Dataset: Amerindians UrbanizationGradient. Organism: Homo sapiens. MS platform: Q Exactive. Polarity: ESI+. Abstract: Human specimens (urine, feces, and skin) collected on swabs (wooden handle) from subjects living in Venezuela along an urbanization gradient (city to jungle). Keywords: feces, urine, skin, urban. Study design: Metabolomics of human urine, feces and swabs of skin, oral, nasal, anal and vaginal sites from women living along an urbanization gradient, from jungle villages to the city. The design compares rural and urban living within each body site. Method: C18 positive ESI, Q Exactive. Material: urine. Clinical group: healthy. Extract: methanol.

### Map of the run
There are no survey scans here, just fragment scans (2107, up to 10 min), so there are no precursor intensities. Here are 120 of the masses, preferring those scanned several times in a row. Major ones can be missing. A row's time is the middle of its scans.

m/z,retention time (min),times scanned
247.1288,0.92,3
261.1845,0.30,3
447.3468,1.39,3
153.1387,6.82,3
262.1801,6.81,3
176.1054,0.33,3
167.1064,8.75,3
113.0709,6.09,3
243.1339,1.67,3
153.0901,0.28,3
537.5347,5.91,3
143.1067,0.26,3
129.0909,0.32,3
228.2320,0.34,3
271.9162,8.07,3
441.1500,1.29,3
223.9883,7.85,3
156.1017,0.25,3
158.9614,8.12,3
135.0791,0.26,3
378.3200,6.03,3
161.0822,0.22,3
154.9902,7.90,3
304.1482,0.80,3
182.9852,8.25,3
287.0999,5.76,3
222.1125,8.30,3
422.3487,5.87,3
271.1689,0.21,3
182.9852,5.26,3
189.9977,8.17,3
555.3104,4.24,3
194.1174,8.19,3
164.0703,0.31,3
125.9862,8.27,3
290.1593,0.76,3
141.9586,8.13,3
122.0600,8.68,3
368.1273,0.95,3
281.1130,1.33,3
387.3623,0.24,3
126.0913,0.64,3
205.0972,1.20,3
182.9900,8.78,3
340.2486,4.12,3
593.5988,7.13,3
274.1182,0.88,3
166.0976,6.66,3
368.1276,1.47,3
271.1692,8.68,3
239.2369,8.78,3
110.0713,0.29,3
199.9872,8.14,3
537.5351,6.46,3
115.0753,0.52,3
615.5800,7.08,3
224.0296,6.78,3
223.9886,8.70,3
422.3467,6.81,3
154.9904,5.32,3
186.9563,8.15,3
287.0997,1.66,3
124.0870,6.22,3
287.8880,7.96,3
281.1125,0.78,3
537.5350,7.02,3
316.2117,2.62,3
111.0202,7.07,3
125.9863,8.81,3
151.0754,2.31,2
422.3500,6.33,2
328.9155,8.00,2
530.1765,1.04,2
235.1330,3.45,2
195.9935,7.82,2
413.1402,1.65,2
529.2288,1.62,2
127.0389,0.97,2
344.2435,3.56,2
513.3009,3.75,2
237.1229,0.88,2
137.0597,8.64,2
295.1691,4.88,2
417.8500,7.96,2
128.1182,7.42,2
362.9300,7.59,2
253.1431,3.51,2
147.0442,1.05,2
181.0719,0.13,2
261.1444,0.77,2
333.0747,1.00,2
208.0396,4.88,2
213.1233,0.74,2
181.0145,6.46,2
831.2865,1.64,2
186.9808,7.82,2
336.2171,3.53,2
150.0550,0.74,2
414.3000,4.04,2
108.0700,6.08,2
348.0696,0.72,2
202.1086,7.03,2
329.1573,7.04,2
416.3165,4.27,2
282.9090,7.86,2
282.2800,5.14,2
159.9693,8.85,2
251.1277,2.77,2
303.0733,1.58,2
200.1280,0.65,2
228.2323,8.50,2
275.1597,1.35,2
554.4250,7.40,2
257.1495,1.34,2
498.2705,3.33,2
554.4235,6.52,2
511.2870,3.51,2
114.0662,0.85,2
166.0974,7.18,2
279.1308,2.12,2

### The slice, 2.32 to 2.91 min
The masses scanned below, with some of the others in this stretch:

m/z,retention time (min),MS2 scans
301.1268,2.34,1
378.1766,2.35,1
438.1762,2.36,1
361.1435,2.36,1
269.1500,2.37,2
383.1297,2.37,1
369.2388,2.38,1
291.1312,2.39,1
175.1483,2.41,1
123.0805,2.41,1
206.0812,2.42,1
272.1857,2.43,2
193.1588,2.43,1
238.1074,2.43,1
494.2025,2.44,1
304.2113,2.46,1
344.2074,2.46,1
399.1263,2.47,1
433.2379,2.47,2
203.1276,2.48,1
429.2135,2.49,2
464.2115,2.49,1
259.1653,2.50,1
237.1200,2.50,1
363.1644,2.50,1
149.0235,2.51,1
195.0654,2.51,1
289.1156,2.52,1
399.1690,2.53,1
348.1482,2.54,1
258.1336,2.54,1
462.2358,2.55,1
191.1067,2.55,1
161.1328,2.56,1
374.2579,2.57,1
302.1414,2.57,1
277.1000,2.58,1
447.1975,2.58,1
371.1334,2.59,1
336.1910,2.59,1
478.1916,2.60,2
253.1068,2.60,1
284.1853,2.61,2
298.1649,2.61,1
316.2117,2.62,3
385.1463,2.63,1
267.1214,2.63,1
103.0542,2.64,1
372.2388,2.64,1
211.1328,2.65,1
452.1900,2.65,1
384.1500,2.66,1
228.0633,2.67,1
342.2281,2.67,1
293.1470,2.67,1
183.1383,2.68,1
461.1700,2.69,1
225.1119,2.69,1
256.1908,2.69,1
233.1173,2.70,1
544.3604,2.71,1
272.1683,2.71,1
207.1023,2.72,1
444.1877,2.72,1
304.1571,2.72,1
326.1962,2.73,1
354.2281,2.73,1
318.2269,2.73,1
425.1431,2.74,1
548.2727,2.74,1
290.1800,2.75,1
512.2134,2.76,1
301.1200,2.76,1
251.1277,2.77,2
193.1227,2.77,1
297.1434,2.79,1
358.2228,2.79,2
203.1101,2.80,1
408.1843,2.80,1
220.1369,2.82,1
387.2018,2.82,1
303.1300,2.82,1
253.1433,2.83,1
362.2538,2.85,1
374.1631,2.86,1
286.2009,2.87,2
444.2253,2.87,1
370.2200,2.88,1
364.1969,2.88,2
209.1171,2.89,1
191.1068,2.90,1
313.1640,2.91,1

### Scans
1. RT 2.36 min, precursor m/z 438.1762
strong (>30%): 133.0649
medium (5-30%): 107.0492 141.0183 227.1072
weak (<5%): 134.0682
Ion C21H28NO9+, likely [M+NH4]+ of C21H24O9; structure open.
Fragment ions: 107.0492: C7H7O+; 133.0649: C9H9O+; 141.0183: C6H5O4+; 227.1072: C15H15O2+

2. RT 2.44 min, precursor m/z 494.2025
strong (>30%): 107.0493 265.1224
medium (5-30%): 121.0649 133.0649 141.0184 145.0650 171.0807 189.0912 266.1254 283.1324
Ion C24H32NO10+, likely [M+NH4]+ of C24H28O10; structure open.
Fragment ions: 107.0493: C7H7O+; 121.0649: C8H9O+; 133.0649: C9H9O+; 141.0184: C6H5O4+; 145.0650: C10H9O+; 171.0807: C12H11O+; 189.0912: C12H13O2+; 265.1224: C18H17O2+; 283.1324: C18H19O3+

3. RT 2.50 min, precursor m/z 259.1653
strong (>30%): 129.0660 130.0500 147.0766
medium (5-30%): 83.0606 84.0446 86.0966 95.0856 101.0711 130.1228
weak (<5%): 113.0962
[M+H]+ of C12H22N2O4; a weak lead is 4-methylhexanoylglutamine, CCC(C)CCC(=O)NC(CCC(N)=O)C(=O)O or something close to it. Class: Carboxylic acids and derivatives.
Fragment ions: 83.0606: C4H7N2+; 84.0446: C4H6NO+; 86.0966: C5H12N+; 95.0856: C7H11+; 101.0711: C4H9N2O+; 129.0660: C5H9N2O2+; 130.0500: C5H8NO3+; 130.1228: C7H16NO+; 147.0766: C5H11N2O3+

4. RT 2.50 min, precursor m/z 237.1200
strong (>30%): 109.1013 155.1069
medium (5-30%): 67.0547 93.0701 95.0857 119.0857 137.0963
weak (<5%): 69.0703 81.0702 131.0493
By mass alone: 155.1069 C9H15O2+, 137.0963 C9H13O+, 109.1013 C8H13+, 95.0857 C7H11+, 93.0701 C7H9+, 67.0547 C5H7+. No confident formula. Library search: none.

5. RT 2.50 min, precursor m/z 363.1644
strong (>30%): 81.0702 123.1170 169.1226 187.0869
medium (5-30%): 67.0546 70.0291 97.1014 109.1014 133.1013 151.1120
Best ion formula, uncertain: C16H27O9+.
Fragment ions: 67.0546: C5H7+; 81.0702: C6H9+; 97.1014: C7H13+; 109.1014: C8H13+; 123.1170: C9H15+; 133.1013: C10H13+; 151.1120: C10H15O+; 169.1226: C10H17O2+

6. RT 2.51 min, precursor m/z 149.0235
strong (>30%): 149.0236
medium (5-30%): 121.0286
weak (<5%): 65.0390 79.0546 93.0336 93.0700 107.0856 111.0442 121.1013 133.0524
Ion formula C8H5O3+; adduct and structure open.
Fragment ions: 65.0390: C5H5+; 93.0336: C6H5O+; 121.0286: C7H5O2+; 149.0236: precursor

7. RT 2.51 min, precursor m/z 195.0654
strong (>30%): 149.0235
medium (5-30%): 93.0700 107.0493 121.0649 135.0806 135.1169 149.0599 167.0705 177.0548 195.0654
Ion formula C10H11O4+; adduct and structure open.
Fragment ions: 93.0700: C7H9+; 107.0493: C7H7O+; 121.0649: C8H9O+; 149.0235: C8H5O3+; 149.0599: C9H9O2+; 167.0705: C9H11O3+; 177.0548: C10H9O3+; 195.0654: precursor

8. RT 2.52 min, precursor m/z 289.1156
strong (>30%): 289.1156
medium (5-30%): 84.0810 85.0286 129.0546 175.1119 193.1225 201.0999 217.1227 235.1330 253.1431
Best ion formula, uncertain: C13H18N2NaO4+. This ion alone may not settle the call.
Fragment ions: 84.0810: C5H10N+; 85.0286: C4H5O2+; 129.0546: C6H9O3+; 175.1119: C12H15O+; 193.1225: C12H17O2+; 201.0999: C10H14N2NaO+; 289.1156: precursor

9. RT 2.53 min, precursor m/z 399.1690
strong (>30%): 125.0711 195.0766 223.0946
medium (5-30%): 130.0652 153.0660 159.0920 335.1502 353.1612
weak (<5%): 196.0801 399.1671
Ion C20H23N4O5+, likely [M+H]+ of C20H22N4O5; structure open. Class: Carboxylic acids and derivatives.
Ranked candidates for C20H22N4O5 [M+H]+: 0.21 O=C(CC1NC(=O)C2CCCN2C1=O)NC(Cc1c[nH]c2ccccc12)C(=O)O (in silico); 0.79 something else
Fragment ions: 125.0711: C6H9N2O+; 130.0652: C9H8N+; 153.0660: C7H9N2O2+; 159.0920: C10H11N2+; 195.0766: C9H11N2O3+; 223.0946: C10H13N3O3+•; 335.1502: C19H19N4O2+; 353.1612: C19H21N4O3+; 399.1671: precursor

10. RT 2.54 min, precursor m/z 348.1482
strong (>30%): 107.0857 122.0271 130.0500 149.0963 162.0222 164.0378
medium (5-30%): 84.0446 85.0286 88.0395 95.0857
Ion C15H26NO6S+, likely [M+H]+ of C15H25NO6S; structure open. A better scan would help confirm this.
Fragment ions: 84.0446: C4H6NO+; 85.0286: C4H5O2+; 88.0395: C3H6NO2+; 95.0857: C7H11+; 107.0857: C8H11+; 122.0271: C3H8NO2S+; 130.0500: C5H8NO3+; 149.0963: C10H13O+; 162.0222: C5H8NO3S+; 164.0378: C5H10NO3S+

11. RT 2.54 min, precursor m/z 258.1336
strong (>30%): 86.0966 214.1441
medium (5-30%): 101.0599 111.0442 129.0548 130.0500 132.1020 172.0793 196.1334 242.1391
Ion C12H20NO5+, likely [M+H]+ of C12H19NO5; structure open. A better scan would help confirm this.
Ranked candidates for C12H19NO5 [M+H]+: 0.37 2-[[(E)-hept-2-enoyl]amino]pentanedioic acid, CCCCC=CC(=O)NC(CCC(=O)O)C(=O)O; 0.05 2-(cyclohexanecarbonylamino)pentanedioic acid, O=C(O)CCC(NC(=O)C1CCCCC1)C(=O)O; 0.58 something else
Fragment ions: 86.0966: C5H12N+; 101.0599: C5H9O2+; 111.0442: C6H7O2+; 129.0548: C6H9O3+; 130.0500: C5H8NO3+; 132.1020: C6H14NO2+; 196.1334: C11H18NO2+; 214.1441: C11H20NO3+

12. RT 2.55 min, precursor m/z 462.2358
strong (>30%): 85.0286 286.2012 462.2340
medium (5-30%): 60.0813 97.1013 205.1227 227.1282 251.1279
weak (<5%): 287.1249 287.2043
Ion C21H36NO10+, likely [M+H]+ of C21H35NO10; structure open. Class: Fatty Acyls.
Fragment ions: 60.0813: C3H10N+; 85.0286: C4H5O2+; 97.1013: C7H13+; 205.1227: C13H17O2+; 227.1282: C12H19O4+; 251.1279: C14H19O4+; 286.2012: C15H28NO4+; 462.2340: precursor

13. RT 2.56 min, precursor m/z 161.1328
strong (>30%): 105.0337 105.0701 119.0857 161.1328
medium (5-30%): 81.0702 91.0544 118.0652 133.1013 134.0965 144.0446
Best ion formula, uncertain: C12H17+. May be an in-source fragment.
Fragment ions: 81.0702: C6H9+; 91.0544: C7H7+; 105.0701: C8H9+; 119.0857: C9H11+; 133.1013: C10H13+; 161.1328: precursor

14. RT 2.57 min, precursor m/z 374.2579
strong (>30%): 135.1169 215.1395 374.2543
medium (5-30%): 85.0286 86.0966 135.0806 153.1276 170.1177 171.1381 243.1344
By mass alone: 153.1276 C10H17O+, 135.1169 C10H15+, 135.0806 C9H11O+, 86.0966 C5H12N+, 85.0286 C4H5O2+. No confident formula. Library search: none.

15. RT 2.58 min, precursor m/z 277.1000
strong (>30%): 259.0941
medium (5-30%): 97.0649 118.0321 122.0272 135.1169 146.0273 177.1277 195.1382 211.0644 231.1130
By mass alone: 135.1169 C10H15+, 97.0649 C6H9O+. No confident formula. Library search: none.

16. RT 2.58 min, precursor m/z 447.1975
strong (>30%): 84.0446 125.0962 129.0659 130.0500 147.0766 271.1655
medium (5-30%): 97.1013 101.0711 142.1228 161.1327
Ion C19H31N2O10+, likely [M+H]+ of C19H30N2O10; structure open. Class: Carboxylic acids and derivatives.
Fragment ions: 84.0446: C4H6NO+; 97.1013: C7H13+; 101.0711: C4H9N2O+; 125.0962: C8H13O+; 129.0659: C5H9N2O2+; 130.0500: C5H8NO3+; 142.1228: C8H16NO+; 147.0766: C5H11N2O3+; 161.1327: C12H17+; 271.1655: C13H23N2O4+

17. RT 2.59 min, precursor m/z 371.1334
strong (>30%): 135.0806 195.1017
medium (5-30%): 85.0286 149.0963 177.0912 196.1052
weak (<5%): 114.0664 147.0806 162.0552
Ion C17H23O9+, likely [M+H]+ of C17H22O9; structure open.
Fragment ions: 85.0286: C4H5O2+; 135.0806: C9H11O+; 149.0963: C10H13O+; 177.0912: C11H13O2+; 195.1017: C11H15O3+

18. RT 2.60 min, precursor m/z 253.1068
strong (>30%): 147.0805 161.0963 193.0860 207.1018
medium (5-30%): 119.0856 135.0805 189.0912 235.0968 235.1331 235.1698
Ion C13H17O5+, likely [M+H]+ of C13H16O5; structure open.
Fragment ions: 119.0856: C9H11+; 135.0805: C9H11O+; 147.0805: C10H11O+; 161.0963: C11H13O+; 189.0912: C12H13O2+; 193.0860: C11H13O3+; 207.1018: C12H15O3+; 235.0968: C13H15O4+

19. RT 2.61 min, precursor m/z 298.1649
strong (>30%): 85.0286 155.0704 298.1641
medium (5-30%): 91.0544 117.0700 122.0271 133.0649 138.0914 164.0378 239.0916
Best ion formula, uncertain: C15H24NO5+. A better scan would help confirm this.
Fragment ions: 85.0286: C4H5O2+; 91.0544: C7H7+; 117.0700: C9H9+; 133.0649: C9H9O+; 138.0914: C8H12NO+; 155.0704: C8H11O3+; 239.0916: C12H15O5+; 298.1641: precursor

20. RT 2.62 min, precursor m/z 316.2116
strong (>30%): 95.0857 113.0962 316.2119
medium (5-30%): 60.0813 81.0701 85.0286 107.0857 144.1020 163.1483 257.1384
Ion C16H30NO5+, likely [M+H]+ of C16H29NO5; structure open.
Fragment ions: 60.0813: C3H10N+; 81.0701: C6H9+; 85.0286: C4H5O2+; 95.0857: C7H11+; 107.0857: C8H11+; 113.0962: C7H13O+; 144.1020: C7H14NO2+; 163.1483: C12H19+; 257.1384: C13H21O5+; 316.2119: precursor

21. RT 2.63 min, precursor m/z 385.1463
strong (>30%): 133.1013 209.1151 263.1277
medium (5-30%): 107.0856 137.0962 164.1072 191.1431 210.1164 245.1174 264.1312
Ion C16H26NaO9+, likely [M+Na]+ of C16H26O9; structure open.
Fragment ions: 107.0856: C8H11+; 133.1013: C10H13+; 137.0962: C9H13O+; 191.1431: C13H19O+; 209.1151: C10H18NaO3+; 245.1174: C15H17O3+; 263.1277: C15H19O4+

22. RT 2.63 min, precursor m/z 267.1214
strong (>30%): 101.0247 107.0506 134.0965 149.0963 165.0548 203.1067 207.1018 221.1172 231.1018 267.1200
Mass differences fit CH2O2 to 221.1172, CH2O2 + H2O to 203.1067. By mass alone: 149.0963 C10H13O+, 134.0965 C9H12N+. No confident formula. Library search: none.

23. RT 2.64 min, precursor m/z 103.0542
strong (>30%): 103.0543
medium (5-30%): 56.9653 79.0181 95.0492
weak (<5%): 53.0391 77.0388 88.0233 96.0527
Ion formula C8H7+; adduct and structure open. May be an in-source fragment.

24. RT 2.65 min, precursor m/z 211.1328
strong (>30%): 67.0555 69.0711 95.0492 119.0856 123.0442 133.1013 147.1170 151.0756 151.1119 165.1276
Ion C12H19O3+, likely [M+H]+ of C12H18O3; structure open.
Fragment ions: 95.0492: C6H7O+; 119.0856: C9H11+; 123.0442: C7H7O2+; 133.1013: C10H13+; 147.1170: C11H15+; 151.0756: C9H11O2+; 151.1119: C10H15O+; 165.1276: C11H17O+

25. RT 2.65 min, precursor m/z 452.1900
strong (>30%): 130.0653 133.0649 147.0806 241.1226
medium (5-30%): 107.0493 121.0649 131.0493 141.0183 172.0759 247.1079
Best ion formula, uncertain: C20H31NNaO9+. This ion alone may not settle the call.
Fragment ions: 107.0493: C7H7O+; 121.0649: C8H9O+; 130.0653: C9H8N+; 131.0493: C9H7O+; 133.0649: C9H9O+; 141.0183: C6H5O4+; 147.0806: C10H11O+; 172.0759: C11H10NO+; 241.1226: C16H17O2+

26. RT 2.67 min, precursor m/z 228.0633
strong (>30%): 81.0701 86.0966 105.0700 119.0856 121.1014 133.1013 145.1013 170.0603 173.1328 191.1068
By mass alone: 119.0856 C9H11+, 105.0700 C8H9+, 86.0966 C5H12N+, 81.0701 C6H9+. No confident formula. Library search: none.

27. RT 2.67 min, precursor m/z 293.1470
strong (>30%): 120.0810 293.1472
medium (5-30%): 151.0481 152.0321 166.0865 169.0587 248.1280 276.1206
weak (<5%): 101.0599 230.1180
Ion C13H22N2NaO4+, likely [M+Na]+ of C13H22N2O4; structure open. Class: Carboxylic acids and derivatives.
Fragment ions: 101.0599: C5H9O2+; 120.0810: C8H10N+; 151.0481: C5H8N2NaO2+; 152.0321: C5H7NNaO3+; 166.0865: C9H12NO2+; 169.0587: C5H10N2NaO3+; 276.1206: C13H19NNaO4+; 293.1472: precursor

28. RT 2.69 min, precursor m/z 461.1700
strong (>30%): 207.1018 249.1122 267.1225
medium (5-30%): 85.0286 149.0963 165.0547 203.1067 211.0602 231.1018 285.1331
By mass alone: 149.0963 C10H13O+, 85.0286 C4H5O2+. Ranked ion formulas (unconfirmed): C26H25N2O6+, score 0.18. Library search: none.

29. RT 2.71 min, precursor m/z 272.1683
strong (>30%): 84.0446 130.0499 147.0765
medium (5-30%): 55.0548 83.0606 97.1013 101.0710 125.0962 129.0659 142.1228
By mass alone: 147.0765 C5H11N2O3+, 101.0710 C4H9N2O+, 97.1013 C7H13+, 84.0446 C4H6NO+, 55.0548 C4H7+. No confident formula. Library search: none.

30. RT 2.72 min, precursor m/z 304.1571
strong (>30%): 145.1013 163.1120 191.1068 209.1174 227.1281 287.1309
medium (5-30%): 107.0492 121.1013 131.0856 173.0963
Best ion formula, uncertain: C14H26NO4S+. A better scan would help confirm this.
Fragment ions: 107.0492: C7H7O+; 121.1013: C9H13+; 131.0856: C10H11+; 145.1013: C11H13+; 163.1120: C11H15O+; 173.0963: C12H13O+; 191.1068: C12H15O2+; 209.1174: C12H17O3+; 227.1281: C12H19O4+; 287.1309: C14H23O4S+

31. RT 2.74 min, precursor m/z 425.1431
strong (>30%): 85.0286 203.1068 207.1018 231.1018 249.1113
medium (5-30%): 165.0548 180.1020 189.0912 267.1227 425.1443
Ion formula C20H25O10+; adduct and structure open.
Fragment ions: 85.0286: C4H5O2+; 165.0548: C9H9O3+; 189.0912: C12H13O2+; 203.1068: C13H15O2+; 207.1018: C12H15O3+; 231.1018: C14H15O3+; 249.1113: C14H17O4+; 267.1227: C14H19O5+; 425.1443: precursor

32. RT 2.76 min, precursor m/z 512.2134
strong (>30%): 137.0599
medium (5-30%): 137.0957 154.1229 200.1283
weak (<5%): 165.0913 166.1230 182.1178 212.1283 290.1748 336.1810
Ion C24H34NO11+, likely [M+H]+ of C24H33NO11; structure open. Class: Organooxygen compounds.
Fragment ions: 137.0599: C8H9O2+; 137.0957: C9H13O+; 154.1229: C9H16NO+; 200.1283: C10H18NO3+; 212.1283: C11H18NO3+; 290.1748: C17H24NO3+; 336.1810: C18H26NO5+

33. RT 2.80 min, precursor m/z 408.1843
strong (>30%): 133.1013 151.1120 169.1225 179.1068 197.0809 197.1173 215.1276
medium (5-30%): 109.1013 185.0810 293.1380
Ion C17H30NO10+, likely [M+NH4]+ of C17H26O10; structure open.
Fragment ions: 109.1013: C8H13+; 133.1013: C10H13+; 151.1120: C10H15O+; 169.1225: C10H17O2+; 179.1068: C11H15O2+; 185.0810: C9H13O4+; 197.0809: C10H13O4+; 197.1173: C11H17O3+; 215.1276: C11H19O4+; 293.1380: C16H21O5+

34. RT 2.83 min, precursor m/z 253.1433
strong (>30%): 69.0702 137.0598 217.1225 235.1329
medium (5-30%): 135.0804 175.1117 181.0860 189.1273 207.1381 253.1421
Level 3: related to the [M+H]+ ion of 9a-hydroxy-3,4a,5-trimethyl-5,6,7,8,8a,9-hexahydro-4H-benzo[f][1]benzofuran-2-one, CC1=C2CC3(C)C(C)CCCC3CC2(O)OC1=O, with +O -CH2 (+1.9793 Da). Likely C14H20O4, observed as [M+H]+. The link is tentative.
Fragment ions: 69.0702: C5H9+; 135.0804: C9H11O+; 137.0598: C8H9O2+; 189.1273: C13H17O+; 207.1381: C13H19O2+; 217.1225: C14H17O2+; 235.1329: C14H19O3+; 253.1421: precursor

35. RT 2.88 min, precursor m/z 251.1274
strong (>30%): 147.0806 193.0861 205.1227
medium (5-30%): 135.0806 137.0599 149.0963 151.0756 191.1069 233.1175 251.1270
Ion C14H19O4+, likely [M+H]+ of C14H18O4; structure open.
Fragment ions: 135.0806: C9H11O+; 137.0599: C8H9O2+; 147.0806: C10H11O+; 149.0963: C10H13O+; 151.0756: C9H11O2+; 191.1069: C12H15O2+; 193.0861: C11H13O3+; 205.1227: C13H17O2+; 233.1175: C14H17O3+; 251.1270: precursor

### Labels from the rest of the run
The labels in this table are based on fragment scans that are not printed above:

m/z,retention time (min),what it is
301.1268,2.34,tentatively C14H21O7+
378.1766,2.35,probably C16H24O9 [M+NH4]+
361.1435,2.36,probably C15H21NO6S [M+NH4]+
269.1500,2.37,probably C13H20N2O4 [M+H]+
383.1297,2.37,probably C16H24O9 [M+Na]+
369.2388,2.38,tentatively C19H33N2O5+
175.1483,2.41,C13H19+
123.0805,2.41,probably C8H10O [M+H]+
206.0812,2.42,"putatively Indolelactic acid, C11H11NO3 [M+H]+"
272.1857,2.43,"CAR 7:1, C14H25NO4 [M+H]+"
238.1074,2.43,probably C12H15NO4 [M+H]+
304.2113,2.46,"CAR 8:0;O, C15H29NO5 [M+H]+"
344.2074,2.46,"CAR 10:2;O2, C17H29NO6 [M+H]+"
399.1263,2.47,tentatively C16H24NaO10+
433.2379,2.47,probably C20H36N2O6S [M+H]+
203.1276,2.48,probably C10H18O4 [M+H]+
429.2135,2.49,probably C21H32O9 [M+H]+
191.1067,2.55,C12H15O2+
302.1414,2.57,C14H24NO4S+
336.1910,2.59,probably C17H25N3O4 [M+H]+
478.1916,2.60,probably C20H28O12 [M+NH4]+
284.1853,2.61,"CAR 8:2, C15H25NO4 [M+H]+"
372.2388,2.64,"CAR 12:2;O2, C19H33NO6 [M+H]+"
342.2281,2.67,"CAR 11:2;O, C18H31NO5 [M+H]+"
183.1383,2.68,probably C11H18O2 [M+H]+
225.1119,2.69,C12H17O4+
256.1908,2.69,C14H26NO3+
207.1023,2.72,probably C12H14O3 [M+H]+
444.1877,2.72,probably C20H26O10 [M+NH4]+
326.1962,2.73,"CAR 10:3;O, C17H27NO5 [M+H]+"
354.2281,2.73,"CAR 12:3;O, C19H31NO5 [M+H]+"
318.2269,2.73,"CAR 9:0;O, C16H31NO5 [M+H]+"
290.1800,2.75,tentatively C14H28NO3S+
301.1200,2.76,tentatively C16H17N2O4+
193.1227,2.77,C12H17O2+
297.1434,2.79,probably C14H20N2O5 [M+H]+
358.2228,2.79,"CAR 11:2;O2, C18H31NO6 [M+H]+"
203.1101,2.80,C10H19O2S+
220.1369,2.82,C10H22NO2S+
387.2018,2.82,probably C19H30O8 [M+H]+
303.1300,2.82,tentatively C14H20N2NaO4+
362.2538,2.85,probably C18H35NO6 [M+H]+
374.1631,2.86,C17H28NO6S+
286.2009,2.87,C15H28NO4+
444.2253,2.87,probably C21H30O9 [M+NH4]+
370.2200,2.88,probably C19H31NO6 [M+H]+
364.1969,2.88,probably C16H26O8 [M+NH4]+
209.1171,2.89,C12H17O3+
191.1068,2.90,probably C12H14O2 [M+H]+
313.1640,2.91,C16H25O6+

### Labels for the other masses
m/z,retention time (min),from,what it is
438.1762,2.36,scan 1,probably C21H24O9 [M+NH4]+
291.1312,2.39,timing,probably [M+Na]+ of the molecule that gives 269.1500 (C13H20N2O4)
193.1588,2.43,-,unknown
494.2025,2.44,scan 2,probably C24H28O10 [M+NH4]+
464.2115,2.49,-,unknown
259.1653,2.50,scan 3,"tentatively 4-methylhexanoylglutamine or an isomer, C12H22N2O4 [M+H]+"
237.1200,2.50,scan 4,unknown
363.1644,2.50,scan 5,tentatively C16H27O9+
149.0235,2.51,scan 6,C8H5O3+
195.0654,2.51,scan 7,C10H11O4+
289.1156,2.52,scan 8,tentatively C13H18N2NaO4+
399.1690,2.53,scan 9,probably C20H22N4O5 [M+H]+
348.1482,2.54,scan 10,probably C15H25NO6S [M+H]+
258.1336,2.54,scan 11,probably C12H19NO5 [M+H]+
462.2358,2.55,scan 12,probably C21H35NO10 [M+H]+
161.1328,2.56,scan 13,tentatively C12H17+
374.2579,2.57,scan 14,unknown
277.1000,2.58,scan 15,unknown
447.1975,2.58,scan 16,probably C19H30N2O10 [M+H]+
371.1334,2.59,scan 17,probably C17H22O9 [M+H]+
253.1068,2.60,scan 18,probably C13H16O5 [M+H]+
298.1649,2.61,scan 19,tentatively C15H24NO5+
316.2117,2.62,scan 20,probably C16H29NO5 [M+H]+
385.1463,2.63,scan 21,probably C16H26O9 [M+Na]+
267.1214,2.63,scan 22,unknown
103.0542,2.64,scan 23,probably C8H7+
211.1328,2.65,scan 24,probably C12H18O3 [M+H]+
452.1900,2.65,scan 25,tentatively C20H31NNaO9+
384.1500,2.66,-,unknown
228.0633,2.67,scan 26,unknown
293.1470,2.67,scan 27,probably C13H22N2O4 [M+Na]+
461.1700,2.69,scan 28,unknown
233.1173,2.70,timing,probably [M+H-H2O]+ of the molecule that gives 251.1277 (C14H18O4)
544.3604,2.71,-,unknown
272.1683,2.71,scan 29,unknown
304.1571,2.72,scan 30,tentatively C14H26NO4S+
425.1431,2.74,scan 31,C20H25O10+
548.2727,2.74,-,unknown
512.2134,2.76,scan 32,probably C24H33NO11 [M+H]+
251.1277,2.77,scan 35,probably C14H18O4 [M+H]+
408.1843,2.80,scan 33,probably C17H26O10 [M+NH4]+
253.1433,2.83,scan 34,probably C14H20O4 [M+H]+

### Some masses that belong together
- At 2.37 min, 2 masses probably come from one molecule, C13H20N2O4: 269.1500 [M+H]+ and 291.1312 [M+Na]+.
- At 2.77 min, 2 masses probably come from one molecule, C14H18O4: 251.1277 [M+H]+ and 233.1173 [M+H-H2O]+.